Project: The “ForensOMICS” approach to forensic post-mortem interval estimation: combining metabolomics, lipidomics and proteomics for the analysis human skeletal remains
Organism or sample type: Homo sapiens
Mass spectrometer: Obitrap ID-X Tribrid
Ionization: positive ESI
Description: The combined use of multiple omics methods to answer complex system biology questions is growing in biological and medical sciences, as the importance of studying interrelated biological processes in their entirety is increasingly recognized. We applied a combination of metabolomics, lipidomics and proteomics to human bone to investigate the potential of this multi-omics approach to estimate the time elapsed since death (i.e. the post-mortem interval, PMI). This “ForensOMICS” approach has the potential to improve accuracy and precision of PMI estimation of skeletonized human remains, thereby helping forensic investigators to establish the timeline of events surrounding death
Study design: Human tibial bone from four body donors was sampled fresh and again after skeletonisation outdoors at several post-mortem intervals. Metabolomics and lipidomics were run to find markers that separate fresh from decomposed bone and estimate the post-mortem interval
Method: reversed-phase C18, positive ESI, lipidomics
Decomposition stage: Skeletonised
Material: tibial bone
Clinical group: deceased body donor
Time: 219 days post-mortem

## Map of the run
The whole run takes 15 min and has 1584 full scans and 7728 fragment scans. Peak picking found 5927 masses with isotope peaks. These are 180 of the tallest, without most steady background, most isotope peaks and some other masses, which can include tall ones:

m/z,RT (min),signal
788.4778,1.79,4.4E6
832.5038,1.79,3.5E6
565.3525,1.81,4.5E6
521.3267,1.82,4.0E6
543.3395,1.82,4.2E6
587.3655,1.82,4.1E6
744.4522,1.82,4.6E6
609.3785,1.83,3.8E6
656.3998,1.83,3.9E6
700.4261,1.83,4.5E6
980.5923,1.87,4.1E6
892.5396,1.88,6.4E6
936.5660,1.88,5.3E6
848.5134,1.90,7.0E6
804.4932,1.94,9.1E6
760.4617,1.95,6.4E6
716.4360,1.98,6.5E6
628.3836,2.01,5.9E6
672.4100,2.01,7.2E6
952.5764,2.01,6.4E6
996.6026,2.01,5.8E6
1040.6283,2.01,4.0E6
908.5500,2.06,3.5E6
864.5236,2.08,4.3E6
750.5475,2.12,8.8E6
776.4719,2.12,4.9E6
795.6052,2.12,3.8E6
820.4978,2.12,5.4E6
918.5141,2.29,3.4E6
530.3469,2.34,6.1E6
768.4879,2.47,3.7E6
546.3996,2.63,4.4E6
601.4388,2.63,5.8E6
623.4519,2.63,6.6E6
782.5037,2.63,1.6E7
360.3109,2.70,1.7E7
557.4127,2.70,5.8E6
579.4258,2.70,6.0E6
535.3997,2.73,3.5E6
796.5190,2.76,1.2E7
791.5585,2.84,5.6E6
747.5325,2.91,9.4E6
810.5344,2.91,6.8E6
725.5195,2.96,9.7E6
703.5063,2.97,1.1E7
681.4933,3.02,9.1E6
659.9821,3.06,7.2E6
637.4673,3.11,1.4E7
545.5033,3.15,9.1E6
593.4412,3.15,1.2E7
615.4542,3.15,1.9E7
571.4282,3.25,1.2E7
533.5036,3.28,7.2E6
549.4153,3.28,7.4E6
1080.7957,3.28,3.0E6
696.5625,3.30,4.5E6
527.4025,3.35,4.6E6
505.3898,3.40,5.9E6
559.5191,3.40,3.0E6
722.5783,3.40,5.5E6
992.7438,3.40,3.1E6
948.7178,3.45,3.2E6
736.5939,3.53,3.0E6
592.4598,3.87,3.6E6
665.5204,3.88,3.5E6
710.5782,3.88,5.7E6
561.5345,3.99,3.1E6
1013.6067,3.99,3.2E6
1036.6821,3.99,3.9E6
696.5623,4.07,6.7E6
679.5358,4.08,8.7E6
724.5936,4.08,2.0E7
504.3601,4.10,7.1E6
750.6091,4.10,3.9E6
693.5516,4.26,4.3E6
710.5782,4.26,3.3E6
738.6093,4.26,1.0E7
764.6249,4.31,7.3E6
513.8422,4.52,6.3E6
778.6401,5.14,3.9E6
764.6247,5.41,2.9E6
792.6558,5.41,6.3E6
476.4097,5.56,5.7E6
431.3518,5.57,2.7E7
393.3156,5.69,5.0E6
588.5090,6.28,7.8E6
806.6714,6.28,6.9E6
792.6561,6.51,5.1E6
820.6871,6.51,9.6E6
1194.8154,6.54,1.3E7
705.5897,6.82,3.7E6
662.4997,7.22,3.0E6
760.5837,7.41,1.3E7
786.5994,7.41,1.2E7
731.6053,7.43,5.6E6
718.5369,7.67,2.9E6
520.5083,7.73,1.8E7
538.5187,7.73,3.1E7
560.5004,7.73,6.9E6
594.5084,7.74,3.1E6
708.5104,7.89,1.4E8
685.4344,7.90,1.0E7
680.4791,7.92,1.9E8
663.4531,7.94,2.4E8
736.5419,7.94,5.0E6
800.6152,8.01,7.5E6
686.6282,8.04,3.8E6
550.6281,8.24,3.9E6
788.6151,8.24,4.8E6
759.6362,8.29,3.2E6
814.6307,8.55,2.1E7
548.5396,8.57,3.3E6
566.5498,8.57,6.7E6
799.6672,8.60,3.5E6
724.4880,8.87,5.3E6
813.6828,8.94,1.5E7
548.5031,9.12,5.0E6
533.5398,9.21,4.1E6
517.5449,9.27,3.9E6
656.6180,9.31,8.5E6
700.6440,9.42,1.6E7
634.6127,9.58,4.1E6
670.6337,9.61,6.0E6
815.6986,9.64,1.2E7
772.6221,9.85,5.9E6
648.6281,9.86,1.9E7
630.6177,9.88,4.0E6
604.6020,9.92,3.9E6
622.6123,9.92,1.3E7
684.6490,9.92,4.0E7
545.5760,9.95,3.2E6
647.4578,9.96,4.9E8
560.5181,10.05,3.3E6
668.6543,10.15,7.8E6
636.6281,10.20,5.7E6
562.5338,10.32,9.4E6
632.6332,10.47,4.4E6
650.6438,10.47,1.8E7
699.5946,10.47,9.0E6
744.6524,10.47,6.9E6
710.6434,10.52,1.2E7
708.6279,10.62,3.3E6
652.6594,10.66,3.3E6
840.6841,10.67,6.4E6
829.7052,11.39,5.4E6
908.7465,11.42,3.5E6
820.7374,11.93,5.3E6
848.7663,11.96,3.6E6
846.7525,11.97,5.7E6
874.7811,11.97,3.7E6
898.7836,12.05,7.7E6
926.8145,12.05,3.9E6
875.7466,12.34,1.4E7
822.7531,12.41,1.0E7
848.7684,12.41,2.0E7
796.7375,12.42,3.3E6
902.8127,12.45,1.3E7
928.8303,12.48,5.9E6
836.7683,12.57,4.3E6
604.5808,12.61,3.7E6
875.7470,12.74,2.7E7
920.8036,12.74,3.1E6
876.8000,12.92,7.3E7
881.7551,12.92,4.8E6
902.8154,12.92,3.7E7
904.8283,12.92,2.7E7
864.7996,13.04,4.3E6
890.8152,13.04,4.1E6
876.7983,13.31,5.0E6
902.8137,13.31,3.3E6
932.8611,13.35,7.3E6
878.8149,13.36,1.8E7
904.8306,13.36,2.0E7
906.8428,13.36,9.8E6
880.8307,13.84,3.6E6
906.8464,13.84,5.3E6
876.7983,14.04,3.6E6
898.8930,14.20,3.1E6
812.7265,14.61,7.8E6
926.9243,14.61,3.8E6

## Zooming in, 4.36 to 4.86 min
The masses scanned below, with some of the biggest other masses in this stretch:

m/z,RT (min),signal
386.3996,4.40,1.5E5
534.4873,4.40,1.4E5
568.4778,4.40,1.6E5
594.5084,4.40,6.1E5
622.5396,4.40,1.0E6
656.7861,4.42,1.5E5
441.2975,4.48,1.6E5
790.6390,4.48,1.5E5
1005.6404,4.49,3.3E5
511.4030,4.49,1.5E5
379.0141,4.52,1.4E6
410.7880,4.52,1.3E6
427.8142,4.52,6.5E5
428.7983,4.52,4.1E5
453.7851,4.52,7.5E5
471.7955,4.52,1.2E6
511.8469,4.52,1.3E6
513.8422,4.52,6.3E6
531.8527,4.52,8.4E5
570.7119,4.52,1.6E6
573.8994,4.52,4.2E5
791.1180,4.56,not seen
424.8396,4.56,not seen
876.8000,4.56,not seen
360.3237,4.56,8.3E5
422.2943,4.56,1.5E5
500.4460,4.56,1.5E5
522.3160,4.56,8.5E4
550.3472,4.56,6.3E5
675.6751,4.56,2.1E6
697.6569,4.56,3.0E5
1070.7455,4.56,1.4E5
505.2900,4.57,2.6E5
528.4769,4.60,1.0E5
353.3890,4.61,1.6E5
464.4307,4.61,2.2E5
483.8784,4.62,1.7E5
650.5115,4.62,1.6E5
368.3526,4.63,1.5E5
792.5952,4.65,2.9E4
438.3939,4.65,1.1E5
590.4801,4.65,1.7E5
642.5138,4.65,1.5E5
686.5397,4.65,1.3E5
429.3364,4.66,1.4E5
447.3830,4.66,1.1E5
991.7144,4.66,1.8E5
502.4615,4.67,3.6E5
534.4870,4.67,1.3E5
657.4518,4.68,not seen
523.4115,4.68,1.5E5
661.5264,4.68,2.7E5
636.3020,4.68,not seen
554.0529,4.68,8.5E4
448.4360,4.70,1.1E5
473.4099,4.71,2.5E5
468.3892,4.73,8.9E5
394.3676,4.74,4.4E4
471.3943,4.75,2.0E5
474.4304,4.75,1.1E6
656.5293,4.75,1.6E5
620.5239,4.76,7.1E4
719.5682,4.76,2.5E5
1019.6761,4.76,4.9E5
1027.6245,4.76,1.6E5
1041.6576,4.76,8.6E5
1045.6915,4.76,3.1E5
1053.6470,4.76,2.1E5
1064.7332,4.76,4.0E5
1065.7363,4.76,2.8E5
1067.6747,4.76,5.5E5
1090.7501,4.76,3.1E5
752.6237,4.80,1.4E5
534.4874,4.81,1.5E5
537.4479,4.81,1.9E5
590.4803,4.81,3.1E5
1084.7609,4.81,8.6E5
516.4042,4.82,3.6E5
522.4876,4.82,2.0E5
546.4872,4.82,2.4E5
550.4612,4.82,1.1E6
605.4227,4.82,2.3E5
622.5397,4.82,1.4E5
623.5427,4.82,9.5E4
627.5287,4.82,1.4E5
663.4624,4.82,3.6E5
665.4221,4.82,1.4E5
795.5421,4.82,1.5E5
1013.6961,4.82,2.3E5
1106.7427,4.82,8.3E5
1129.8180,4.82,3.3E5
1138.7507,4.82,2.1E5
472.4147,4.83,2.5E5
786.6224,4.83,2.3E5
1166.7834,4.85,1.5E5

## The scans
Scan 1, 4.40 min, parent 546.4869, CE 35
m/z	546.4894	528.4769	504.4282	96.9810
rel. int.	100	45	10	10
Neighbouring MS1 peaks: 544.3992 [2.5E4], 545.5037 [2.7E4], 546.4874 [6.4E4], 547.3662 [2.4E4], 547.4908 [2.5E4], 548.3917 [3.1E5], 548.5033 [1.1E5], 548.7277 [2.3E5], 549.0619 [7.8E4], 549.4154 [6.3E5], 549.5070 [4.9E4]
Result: Tentative composition C35H64NO3+.
Fragment ions:
  546.4894 precursor
  528.4769 C35H62NO2+ loss of H2O
Ranked candidates for C35H63NO3 [M+H]+:
  CCCCCCCCCCCCCCCC(=O)NC(CO)(CO)CCc1ccc(CCCCCCCC)cc1 0.09
  other 0.91

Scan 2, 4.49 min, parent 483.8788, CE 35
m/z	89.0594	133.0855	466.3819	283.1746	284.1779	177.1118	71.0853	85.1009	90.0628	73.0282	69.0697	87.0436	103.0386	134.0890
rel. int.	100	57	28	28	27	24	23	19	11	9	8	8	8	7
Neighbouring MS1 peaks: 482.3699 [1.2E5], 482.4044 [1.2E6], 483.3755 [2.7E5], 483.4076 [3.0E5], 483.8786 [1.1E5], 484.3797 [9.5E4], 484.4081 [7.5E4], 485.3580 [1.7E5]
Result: Small ions: 103.0386 C4H7O3+, 89.0594 C4H9O2+, 87.0436 C4H7O2+, 85.1009 C6H13+, 73.0282 C3H5O2+, 71.0853 C5H11+, 69.0697 C5H9+. The spectrum may be mixed.

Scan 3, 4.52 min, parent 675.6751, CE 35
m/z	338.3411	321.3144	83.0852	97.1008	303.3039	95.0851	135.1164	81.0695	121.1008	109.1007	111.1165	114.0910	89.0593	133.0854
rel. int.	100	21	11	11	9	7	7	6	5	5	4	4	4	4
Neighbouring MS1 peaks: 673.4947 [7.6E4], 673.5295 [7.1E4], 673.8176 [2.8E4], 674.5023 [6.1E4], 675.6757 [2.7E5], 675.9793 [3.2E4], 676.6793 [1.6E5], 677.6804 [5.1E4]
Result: Ion formula C44H87N2O2+; adduct and structure open.
Fragment ions:
  338.3411 C22H44NO+
  321.3144 C22H41O+
  303.3039 C22H39+
  135.1164 C10H15+
  121.1008 C9H13+
  111.1165 C8H15+
  109.1007 C8H13+
  97.1008 C7H13+
  95.0851 C7H11+
  83.0852 C6H11+
  81.0695 C6H9+

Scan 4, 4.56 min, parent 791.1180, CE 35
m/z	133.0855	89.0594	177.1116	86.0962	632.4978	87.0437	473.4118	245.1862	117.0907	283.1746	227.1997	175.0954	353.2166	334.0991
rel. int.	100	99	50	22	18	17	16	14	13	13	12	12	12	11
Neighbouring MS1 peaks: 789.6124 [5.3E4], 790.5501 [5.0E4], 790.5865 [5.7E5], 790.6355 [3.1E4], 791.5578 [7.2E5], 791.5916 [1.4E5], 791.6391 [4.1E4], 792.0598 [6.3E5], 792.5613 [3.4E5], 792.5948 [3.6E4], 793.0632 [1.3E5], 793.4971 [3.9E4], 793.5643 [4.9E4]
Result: Small ions: 117.0907 C6H13O2+, 89.0594 C4H9O2+, 87.0437 C4H7O2+, 86.0962 C5H12N+.

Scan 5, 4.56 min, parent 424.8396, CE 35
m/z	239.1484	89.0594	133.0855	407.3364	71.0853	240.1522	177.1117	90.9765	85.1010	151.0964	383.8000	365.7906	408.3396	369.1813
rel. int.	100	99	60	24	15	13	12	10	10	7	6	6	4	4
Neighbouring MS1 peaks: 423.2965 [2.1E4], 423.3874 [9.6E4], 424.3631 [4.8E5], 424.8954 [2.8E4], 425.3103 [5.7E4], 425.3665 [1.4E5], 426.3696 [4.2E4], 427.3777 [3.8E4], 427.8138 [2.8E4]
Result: Small ions: 151.0964 C6H15O4+, 89.0594 C4H9O2+, 85.1010 C6H13+, 71.0853 C5H11+.

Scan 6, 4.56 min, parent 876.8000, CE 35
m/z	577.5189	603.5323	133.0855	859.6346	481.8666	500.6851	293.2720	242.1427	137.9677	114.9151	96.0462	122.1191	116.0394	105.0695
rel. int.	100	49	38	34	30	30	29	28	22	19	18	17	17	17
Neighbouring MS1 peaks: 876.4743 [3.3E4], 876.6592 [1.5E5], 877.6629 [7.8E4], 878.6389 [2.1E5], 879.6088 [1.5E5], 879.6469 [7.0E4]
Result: triacylglycerol; TG 52:2; C55H102O6; [M+NH4]+.
Fragment ions:
  603.5323 C39H71O4+
  577.5189 C37H69O4+
  105.0695 C8H9+

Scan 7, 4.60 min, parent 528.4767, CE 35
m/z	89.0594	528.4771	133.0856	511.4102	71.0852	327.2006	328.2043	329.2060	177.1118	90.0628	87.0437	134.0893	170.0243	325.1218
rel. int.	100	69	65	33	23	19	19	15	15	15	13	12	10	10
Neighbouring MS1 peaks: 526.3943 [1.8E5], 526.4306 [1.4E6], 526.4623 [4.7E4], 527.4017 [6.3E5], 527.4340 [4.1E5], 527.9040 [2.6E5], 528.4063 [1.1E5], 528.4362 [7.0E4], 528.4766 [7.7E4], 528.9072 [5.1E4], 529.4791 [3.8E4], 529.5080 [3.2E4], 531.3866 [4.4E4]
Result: Tentative composition C35H62NO2+. This ion alone may not settle the call. The spectrum may be mixed.

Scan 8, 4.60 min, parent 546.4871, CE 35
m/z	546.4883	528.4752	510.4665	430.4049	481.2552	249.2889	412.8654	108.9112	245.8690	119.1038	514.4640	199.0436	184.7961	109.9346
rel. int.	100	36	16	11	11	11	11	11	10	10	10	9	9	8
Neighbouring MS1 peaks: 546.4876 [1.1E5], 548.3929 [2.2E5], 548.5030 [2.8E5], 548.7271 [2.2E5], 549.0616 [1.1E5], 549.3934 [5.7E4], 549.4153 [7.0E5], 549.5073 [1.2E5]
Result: Tentative composition C35H64NO3+.

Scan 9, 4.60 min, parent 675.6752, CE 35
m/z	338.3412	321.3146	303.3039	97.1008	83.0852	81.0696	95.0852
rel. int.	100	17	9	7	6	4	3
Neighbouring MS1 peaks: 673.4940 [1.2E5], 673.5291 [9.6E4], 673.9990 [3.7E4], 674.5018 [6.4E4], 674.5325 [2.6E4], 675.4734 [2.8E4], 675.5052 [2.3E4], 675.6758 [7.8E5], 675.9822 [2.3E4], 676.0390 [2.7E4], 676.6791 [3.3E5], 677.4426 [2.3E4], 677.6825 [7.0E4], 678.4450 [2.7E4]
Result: Ion formula C44H87N2O2+; adduct and structure open.
Fragment ions:
  338.3412 C22H44NO+
  321.3146 C22H41O+
  303.3039 C22H39+
  97.1008 C7H13+
  83.0852 C6H11+

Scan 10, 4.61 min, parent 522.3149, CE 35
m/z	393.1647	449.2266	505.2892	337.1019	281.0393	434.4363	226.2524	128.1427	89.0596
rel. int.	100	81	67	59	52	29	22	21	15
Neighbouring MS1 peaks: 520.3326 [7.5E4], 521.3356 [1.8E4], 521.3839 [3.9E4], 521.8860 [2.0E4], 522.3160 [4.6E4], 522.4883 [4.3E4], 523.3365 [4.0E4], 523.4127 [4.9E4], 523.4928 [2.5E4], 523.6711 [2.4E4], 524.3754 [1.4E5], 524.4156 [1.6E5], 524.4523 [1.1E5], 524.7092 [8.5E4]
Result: Tentative formulas, best first: C27H44N3O7+ 0.42. Neutral losses: NH3 to 505.2892. Small ions: 128.1427 C8H18N+, 89.0596 C4H9O2+. The spectrum may be mixed.

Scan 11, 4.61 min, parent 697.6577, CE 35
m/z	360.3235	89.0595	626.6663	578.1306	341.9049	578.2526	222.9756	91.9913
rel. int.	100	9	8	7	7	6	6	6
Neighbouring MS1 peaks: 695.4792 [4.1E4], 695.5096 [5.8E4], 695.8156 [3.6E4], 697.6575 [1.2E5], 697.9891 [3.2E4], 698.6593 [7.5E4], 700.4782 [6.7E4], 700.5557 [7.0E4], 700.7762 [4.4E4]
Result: Ion formula C44H86N2NaO2+; adduct and structure open. This ion alone may not settle the call.
Fragment ions:
  360.3235 C22H43NNaO+

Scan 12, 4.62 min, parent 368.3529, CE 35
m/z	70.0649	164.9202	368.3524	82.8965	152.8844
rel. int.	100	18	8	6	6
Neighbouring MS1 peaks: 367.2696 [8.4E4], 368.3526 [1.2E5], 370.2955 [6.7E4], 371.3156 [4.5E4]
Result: Tentative composition C23H46NO2+. A better scan would help confirm this.
Fragment ions:
  368.3524 precursor
  70.0649 C4H8N+

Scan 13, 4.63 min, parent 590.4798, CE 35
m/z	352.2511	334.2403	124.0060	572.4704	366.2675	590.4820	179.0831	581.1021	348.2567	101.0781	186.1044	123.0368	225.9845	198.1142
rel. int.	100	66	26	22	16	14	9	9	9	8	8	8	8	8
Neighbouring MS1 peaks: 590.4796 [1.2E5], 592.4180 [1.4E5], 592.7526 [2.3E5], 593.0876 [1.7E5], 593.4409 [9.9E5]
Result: Ion C33H68NO5S+, likely [M+H]+ of C33H67NO5S; structure open.
Fragment ions:
  590.4820 precursor
  572.4704 C33H66NO4S+ loss of H2O
  366.2675 C18H40NO4S+
  352.2511 C17H38NO4S+
  348.2567 C18H38NO3S+
  334.2403 C17H36NO3S+
  124.0060 C2H6NO3S+
Ranked candidates for C33H67NO5S [M+H]+:
  2-(hexadecanoylamino)-3-hydroxyheptadecane-1-sulfonic acid, CCCCCCCCCCCCCCCC(=O)NC(CS(=O)(=O)O)C(O)CCCCCCCCCCCCCC 0.46
  CC(C)CCCCCCCCCCCCC(=O)NC(CS(=O)(=O)O)C(O)CCCCCCCCCCCC(C)C (in silico) 0.04
  other 0.50

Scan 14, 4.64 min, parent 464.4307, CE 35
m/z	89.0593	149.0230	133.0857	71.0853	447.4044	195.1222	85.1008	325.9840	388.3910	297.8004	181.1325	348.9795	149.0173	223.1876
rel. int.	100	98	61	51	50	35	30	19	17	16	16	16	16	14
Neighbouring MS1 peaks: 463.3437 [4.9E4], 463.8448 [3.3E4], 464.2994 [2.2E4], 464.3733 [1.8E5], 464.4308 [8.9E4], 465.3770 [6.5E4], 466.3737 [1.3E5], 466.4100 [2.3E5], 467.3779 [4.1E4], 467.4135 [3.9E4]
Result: [M+NH4]+ of C26H54O5; a weak lead is 2-[2-[2-(2-octadecoxyethoxy)ethoxy]ethoxy]ethanol, CCCCCCCCCCCCCCCCCCOCCOCCOCCOCCO or something close to it. A better scan would help confirm this. The spectrum may be mixed.
Fragment ions:
  447.4044 C26H55O5+ loss of NH3
  195.1222 C8H19O5+
  85.1008 C6H13+
  71.0853 C5H11+

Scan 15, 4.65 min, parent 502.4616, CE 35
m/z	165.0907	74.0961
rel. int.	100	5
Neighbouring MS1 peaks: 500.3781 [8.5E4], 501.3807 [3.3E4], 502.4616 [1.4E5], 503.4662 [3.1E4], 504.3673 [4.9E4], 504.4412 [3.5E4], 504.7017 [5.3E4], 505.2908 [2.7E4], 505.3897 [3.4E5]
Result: C33H60NO2+ fits the precursor's mass; [M+H]+ of C33H59NO2. Structure not assigned.
Fragment ions:
  165.0907 C10H13O2+
  74.0961 C4H12N+

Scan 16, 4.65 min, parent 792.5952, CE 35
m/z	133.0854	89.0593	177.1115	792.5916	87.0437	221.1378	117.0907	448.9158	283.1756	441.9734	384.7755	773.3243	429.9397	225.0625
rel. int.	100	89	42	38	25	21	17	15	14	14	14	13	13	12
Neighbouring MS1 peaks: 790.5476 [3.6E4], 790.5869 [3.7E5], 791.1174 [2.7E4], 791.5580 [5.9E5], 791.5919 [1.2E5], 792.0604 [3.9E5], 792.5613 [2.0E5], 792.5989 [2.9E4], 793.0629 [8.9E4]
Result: Small ions: 117.0907 C6H13O2+, 89.0593 C4H9O2+, 87.0437 C4H7O2+. The spectrum may be mixed.

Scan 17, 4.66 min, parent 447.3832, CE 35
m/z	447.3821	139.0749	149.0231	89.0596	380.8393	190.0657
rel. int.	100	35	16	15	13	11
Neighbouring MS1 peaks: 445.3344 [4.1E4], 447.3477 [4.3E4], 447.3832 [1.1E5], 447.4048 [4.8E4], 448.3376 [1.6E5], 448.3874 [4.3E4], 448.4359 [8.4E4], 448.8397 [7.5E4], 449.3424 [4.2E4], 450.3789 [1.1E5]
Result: [M+H]+ of C29H50O3; a weak lead is Tocopherylquinone, CC1=C(C)C(=O)C(CCC(C)(O)CCCC(C)CCCC(C)CCCC(C)C)=C(C)C1=O or something close to it. A better scan would help confirm this.
Fragment ions:
  447.3821 precursor
  139.0749 C8H11O2+

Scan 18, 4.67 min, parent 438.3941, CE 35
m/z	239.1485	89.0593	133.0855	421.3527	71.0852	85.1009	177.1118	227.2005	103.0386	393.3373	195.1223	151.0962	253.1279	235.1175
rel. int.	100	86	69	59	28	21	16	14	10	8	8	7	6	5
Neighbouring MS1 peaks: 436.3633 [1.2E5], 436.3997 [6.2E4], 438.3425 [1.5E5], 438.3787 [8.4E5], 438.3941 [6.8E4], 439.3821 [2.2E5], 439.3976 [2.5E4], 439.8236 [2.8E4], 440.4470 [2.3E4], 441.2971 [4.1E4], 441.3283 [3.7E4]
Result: Small ions: 151.0962 C6H15O4+, 103.0386 C4H7O3+, 89.0593 C4H9O2+, 85.1009 C6H13+, 71.0852 C5H11+. The spectrum may be mixed.

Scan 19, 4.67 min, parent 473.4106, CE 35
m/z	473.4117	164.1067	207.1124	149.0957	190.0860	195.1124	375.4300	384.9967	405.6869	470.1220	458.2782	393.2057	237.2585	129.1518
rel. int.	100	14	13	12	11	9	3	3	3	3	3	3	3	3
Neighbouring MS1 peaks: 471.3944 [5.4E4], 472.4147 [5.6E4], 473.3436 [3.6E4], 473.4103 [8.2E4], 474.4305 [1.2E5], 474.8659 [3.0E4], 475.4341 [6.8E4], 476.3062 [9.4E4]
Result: Tentative formulas, best first: C30H53N2O2+ 0.19. Small ions: 164.1067 C10H14NO+, 149.0957 C10H13O+.

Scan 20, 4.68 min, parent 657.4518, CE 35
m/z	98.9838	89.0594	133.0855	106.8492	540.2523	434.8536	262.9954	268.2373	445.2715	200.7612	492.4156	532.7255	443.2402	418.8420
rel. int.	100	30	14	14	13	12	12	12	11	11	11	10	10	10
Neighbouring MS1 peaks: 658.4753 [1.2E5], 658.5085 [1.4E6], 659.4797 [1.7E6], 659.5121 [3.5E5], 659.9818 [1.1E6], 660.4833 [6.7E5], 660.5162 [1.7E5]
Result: Small ions: 89.0594 C4H9O2+.

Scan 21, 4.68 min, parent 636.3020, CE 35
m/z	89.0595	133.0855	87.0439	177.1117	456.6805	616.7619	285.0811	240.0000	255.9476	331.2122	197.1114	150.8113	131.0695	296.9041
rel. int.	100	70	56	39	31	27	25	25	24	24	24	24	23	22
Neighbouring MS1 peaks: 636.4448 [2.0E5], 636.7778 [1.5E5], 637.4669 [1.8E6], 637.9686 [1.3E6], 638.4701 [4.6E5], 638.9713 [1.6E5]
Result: Small ions: 89.0595 C4H9O2+, 87.0439 C4H7O2+.

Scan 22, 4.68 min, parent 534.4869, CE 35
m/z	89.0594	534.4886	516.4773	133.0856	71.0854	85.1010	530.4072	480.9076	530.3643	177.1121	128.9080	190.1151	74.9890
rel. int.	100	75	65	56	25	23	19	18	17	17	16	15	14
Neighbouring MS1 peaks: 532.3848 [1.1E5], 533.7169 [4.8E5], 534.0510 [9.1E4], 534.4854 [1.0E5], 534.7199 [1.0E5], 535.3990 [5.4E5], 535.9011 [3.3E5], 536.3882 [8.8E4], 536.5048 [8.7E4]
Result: Tentative composition C34H64NO3+. This ion alone may not settle the call. The spectrum may be mixed.
Fragment ions:
  534.4886 precursor
  516.4773 C34H62NO2+ loss of H2O
  85.1010 C6H13+
  71.0854 C5H11+

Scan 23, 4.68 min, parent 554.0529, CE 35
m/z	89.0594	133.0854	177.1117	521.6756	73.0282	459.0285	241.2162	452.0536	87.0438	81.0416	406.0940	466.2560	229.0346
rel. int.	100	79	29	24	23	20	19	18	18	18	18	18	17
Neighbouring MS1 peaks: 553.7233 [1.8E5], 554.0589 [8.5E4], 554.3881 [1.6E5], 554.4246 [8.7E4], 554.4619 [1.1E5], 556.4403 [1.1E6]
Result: Tentative formulas, best first: C15H23N3NaO14P2+ 0.43. Small ions: 89.0594 C4H9O2+, 87.0438 C4H7O2+, 73.0282 C3H5O2+.

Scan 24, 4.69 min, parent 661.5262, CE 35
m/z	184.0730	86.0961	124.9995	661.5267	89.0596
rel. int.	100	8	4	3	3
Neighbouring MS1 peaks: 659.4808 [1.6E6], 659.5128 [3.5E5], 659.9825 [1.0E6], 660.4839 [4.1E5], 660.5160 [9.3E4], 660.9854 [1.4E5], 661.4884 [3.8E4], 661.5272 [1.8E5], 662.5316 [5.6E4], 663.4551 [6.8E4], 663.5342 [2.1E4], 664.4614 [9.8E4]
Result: SM 31:1;O2, C36H73N2O6P, [M+H]+; sphingomyelin by its class-specific fragments. Only the total of carbons and double bonds is known.
Fragment ions:
  661.5267 precursor
  184.0730 C5H15NO4P+
  86.0961 C5H12N+

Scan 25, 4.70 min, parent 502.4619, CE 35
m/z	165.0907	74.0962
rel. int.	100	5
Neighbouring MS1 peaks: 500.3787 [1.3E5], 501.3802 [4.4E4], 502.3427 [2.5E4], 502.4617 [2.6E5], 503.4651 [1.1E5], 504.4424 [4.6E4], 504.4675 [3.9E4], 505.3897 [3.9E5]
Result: Tentative formulas, best first: C33H60NO2+ 0.84. The first would be C33H59NO2 as [M+H]+. If C33H60NO2+: fragments: 165.0907 C10H13O2+, 74.0962 C4H12N+.

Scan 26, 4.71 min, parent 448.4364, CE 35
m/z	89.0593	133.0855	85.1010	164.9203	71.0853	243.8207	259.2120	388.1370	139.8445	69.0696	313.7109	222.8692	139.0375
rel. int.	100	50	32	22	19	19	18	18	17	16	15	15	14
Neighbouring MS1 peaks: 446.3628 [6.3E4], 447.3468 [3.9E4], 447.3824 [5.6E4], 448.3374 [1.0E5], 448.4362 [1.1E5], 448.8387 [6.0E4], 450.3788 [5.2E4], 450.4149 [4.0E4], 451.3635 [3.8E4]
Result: Small ions: 89.0593 C4H9O2+, 85.1010 C6H13+, 71.0853 C5H11+, 69.0696 C5H9+. The spectrum may be mixed.

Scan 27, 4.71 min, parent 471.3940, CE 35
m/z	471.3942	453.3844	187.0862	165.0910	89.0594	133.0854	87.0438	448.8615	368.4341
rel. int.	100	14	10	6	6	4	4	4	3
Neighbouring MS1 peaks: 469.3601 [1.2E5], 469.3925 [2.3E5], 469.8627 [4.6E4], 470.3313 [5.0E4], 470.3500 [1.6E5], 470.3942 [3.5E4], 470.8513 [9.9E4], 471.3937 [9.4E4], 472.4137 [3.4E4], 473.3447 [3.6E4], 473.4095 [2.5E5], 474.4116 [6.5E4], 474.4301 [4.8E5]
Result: Small ions: 165.0910 C10H13O2+, 89.0594 C4H9O2+, 87.0438 C4H7O2+. The spectrum may be mixed.

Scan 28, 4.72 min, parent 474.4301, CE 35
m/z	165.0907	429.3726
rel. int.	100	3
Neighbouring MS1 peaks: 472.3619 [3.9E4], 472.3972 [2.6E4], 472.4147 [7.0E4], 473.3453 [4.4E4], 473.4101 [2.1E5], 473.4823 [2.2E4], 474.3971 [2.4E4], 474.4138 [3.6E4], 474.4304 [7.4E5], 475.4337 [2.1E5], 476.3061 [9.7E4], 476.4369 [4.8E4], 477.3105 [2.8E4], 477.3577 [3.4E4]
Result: Tentative composition C31H56NO2+.
Fragment ions:
  165.0907 C10H13O2+

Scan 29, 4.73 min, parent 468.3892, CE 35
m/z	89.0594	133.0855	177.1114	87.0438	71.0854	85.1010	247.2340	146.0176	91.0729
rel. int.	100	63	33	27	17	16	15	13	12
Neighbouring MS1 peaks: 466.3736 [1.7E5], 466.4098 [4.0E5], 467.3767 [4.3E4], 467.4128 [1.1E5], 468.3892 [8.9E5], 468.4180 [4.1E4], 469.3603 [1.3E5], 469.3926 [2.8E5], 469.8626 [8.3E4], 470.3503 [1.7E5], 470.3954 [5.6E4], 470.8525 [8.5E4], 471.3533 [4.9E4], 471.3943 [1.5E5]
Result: Tentative composition C24H54NO7+. A better scan would help confirm this.
Fragment ions:
  87.0438 C4H7O2+
  85.1010 C6H13+
  71.0854 C5H11+
Ranked candidates for C24H50O7 [M+NH4]+:
  Hexaethylene glycol monododecyl ether, CCCCCCCCCCCCOCCOCCOCCOCCOCCOCCO 0.25
  CCCCCCCCCCCCCOCC(O)COCCOCCOCCOCCO 0.05
  other 0.70

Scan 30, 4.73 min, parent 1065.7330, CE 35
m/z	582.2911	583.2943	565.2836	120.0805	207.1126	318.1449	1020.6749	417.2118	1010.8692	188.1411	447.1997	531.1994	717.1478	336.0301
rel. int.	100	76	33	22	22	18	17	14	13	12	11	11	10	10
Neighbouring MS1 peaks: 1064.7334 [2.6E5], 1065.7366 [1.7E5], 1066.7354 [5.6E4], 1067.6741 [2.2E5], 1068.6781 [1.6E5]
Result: Neutral losses: C2H7N to 1020.6749. Small ions: 120.0805 C8H10N+.

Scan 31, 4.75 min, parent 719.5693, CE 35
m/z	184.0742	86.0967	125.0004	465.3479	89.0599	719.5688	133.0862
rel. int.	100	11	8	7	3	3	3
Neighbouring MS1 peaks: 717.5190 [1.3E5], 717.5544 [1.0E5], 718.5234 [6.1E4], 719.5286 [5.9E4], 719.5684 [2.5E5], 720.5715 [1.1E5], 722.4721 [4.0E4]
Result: Ion C39H80N2O7P+, likely [M+H]+ of C39H79N2O7P; structure open. A better scan would help confirm this.
Fragment ions:
  719.5688 precursor
  125.0004 C2H6O4P+
  86.0967 C5H12N+

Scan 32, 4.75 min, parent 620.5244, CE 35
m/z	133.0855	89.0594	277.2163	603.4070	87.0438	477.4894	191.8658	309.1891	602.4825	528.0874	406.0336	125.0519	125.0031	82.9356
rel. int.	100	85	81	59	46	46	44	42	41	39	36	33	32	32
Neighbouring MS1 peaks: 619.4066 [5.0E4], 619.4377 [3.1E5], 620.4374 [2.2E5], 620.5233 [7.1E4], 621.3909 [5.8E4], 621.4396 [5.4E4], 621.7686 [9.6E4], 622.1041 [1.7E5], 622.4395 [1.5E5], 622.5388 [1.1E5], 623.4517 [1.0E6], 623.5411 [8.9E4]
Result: Tentative composition C38H70NO5+. The spectrum may be mixed.
Fragment ions:
  277.2163 C18H29O2+
  87.0438 C4H7O2+

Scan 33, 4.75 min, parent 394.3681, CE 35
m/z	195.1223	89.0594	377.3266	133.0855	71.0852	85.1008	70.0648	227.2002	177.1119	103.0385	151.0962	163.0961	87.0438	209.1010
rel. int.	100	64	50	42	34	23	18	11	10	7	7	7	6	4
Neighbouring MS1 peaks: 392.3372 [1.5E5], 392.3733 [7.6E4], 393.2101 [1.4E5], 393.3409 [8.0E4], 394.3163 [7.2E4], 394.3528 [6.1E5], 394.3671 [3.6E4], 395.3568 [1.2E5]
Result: Small ions: 163.0961 C7H15O4+, 151.0962 C6H15O4+, 103.0385 C4H7O3+, 89.0594 C4H9O2+, 87.0438 C4H7O2+, 85.1008 C6H13+, 71.0852 C5H11+, 70.0648 C4H8N+. The spectrum may be mixed.

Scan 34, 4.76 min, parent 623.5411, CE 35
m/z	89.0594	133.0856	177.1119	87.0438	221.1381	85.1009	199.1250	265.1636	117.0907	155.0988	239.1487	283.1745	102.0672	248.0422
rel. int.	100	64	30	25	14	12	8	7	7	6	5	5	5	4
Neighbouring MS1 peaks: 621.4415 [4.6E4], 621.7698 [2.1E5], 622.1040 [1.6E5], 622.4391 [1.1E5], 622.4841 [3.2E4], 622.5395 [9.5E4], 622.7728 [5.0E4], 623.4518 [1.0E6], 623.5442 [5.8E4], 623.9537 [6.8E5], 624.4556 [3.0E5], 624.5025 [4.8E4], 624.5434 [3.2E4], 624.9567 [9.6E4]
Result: Small ions: 117.0907 C6H13O2+, 89.0594 C4H9O2+, 87.0438 C4H7O2+, 85.1009 C6H13+. The spectrum may be mixed.

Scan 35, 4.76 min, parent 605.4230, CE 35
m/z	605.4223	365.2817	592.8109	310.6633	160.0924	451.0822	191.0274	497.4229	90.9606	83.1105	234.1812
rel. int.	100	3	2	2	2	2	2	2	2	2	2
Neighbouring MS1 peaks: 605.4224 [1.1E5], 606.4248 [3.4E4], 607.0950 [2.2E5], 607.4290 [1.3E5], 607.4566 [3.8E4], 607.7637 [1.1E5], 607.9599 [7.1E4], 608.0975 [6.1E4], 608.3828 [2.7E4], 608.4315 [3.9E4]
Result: Tentative composition C30H62NaO10+. A better scan would help confirm this.

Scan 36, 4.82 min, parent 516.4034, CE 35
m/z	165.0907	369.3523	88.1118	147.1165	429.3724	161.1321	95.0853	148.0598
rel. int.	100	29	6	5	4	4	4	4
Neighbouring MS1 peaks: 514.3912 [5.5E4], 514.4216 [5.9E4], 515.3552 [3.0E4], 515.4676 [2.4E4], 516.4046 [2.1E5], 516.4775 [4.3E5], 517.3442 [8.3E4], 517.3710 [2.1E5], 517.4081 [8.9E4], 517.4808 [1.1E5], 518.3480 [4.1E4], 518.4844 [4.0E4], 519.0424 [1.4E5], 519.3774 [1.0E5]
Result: Tentative composition C32H54NO4+. The spectrum may be mixed.
Fragment ions:
  429.3724 C29H49O2+ loss of C3H5NO2
  165.0907 C10H13O2+
  161.1321 C12H17+
  147.1165 C11H15+
  88.1118 C5H14N+

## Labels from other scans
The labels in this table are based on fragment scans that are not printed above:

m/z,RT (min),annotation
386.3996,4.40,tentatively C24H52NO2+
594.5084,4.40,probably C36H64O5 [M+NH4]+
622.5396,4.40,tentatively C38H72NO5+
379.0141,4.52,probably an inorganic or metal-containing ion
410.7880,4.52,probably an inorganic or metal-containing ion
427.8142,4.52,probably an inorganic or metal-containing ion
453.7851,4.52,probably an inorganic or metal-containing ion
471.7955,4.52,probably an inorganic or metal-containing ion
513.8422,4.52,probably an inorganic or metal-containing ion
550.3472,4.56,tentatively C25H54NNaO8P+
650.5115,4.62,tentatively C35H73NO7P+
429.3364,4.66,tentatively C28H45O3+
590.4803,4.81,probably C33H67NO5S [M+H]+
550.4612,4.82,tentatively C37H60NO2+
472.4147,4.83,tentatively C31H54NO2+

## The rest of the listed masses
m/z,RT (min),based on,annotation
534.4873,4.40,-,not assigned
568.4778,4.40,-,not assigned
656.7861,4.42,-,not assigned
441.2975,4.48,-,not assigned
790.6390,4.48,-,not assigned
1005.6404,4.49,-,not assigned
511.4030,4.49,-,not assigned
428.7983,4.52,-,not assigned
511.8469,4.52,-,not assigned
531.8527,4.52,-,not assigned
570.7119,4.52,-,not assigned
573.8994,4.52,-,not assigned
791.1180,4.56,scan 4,not assigned
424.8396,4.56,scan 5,not assigned
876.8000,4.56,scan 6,"TG 52:2, C55H102O6 [M+NH4]+ (not in the survey scan, so doubtful)"
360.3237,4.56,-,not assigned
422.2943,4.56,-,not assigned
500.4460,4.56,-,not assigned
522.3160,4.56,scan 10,not assigned
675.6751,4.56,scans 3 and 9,C44H87N2O2+
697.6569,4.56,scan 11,probably C44H86N2NaO2+
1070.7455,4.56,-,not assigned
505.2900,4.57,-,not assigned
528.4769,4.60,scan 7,tentatively C35H62NO2+ (the spectrum may be mixed)
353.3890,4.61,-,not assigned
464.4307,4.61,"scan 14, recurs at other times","tentatively 2-[2-[2-(2-octadecoxyethoxy)ethoxy]ethoxy]ethanol or an isomer, C26H54O5 [M+NH4]+ (the spectrum may be mixed), usually a lab contaminant (perhaps background, or a peak's tail)"
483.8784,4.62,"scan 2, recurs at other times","not assigned (perhaps background, or a peak's tail)"
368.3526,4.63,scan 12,tentatively C23H46NO2+
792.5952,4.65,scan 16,not assigned
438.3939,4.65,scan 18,not assigned
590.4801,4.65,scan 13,probably C33H67NO5S [M+H]+
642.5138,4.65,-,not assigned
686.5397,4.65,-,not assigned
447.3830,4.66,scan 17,"tentatively Tocopherylquinone or an isomer, C29H50O3 [M+H]+"
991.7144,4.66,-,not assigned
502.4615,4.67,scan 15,probably C33H59NO2 [M+H]+
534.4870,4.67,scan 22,tentatively C34H64NO3+ (the spectrum may be mixed)
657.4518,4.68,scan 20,not assigned
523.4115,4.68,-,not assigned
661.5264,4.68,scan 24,"SM 31:1;O2, C36H73N2O6P [M+H]+"
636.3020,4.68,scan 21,not assigned
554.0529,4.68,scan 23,not assigned
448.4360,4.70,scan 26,not assigned
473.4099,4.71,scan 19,not assigned
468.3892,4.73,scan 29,tentatively C24H54NO7+
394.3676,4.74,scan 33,not assigned
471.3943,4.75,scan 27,not assigned
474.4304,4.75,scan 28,tentatively C31H56NO2+
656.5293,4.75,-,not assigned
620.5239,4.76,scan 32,tentatively C38H70NO5+ (the spectrum may be mixed)
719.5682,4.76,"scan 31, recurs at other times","probably C39H79N2O7P [M+H]+ (perhaps background, or a peak's tail)"
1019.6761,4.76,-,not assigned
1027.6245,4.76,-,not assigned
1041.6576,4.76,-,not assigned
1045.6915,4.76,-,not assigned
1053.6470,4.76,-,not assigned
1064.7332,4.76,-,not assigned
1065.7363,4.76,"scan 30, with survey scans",probably an isotope peak of 1064.7332
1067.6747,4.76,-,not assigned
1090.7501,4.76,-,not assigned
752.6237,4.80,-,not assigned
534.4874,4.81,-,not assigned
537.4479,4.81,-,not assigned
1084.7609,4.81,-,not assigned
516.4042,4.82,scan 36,tentatively C32H54NO4+ (the spectrum may be mixed)
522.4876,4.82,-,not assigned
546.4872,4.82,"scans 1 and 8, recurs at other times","tentatively C35H64NO3+ (perhaps background, or a peak's tail)"
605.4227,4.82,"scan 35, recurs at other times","tentatively C30H62NaO10+ (perhaps background, or a peak's tail)"
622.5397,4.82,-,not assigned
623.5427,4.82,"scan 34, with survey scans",probably an isotope peak of 622.5397
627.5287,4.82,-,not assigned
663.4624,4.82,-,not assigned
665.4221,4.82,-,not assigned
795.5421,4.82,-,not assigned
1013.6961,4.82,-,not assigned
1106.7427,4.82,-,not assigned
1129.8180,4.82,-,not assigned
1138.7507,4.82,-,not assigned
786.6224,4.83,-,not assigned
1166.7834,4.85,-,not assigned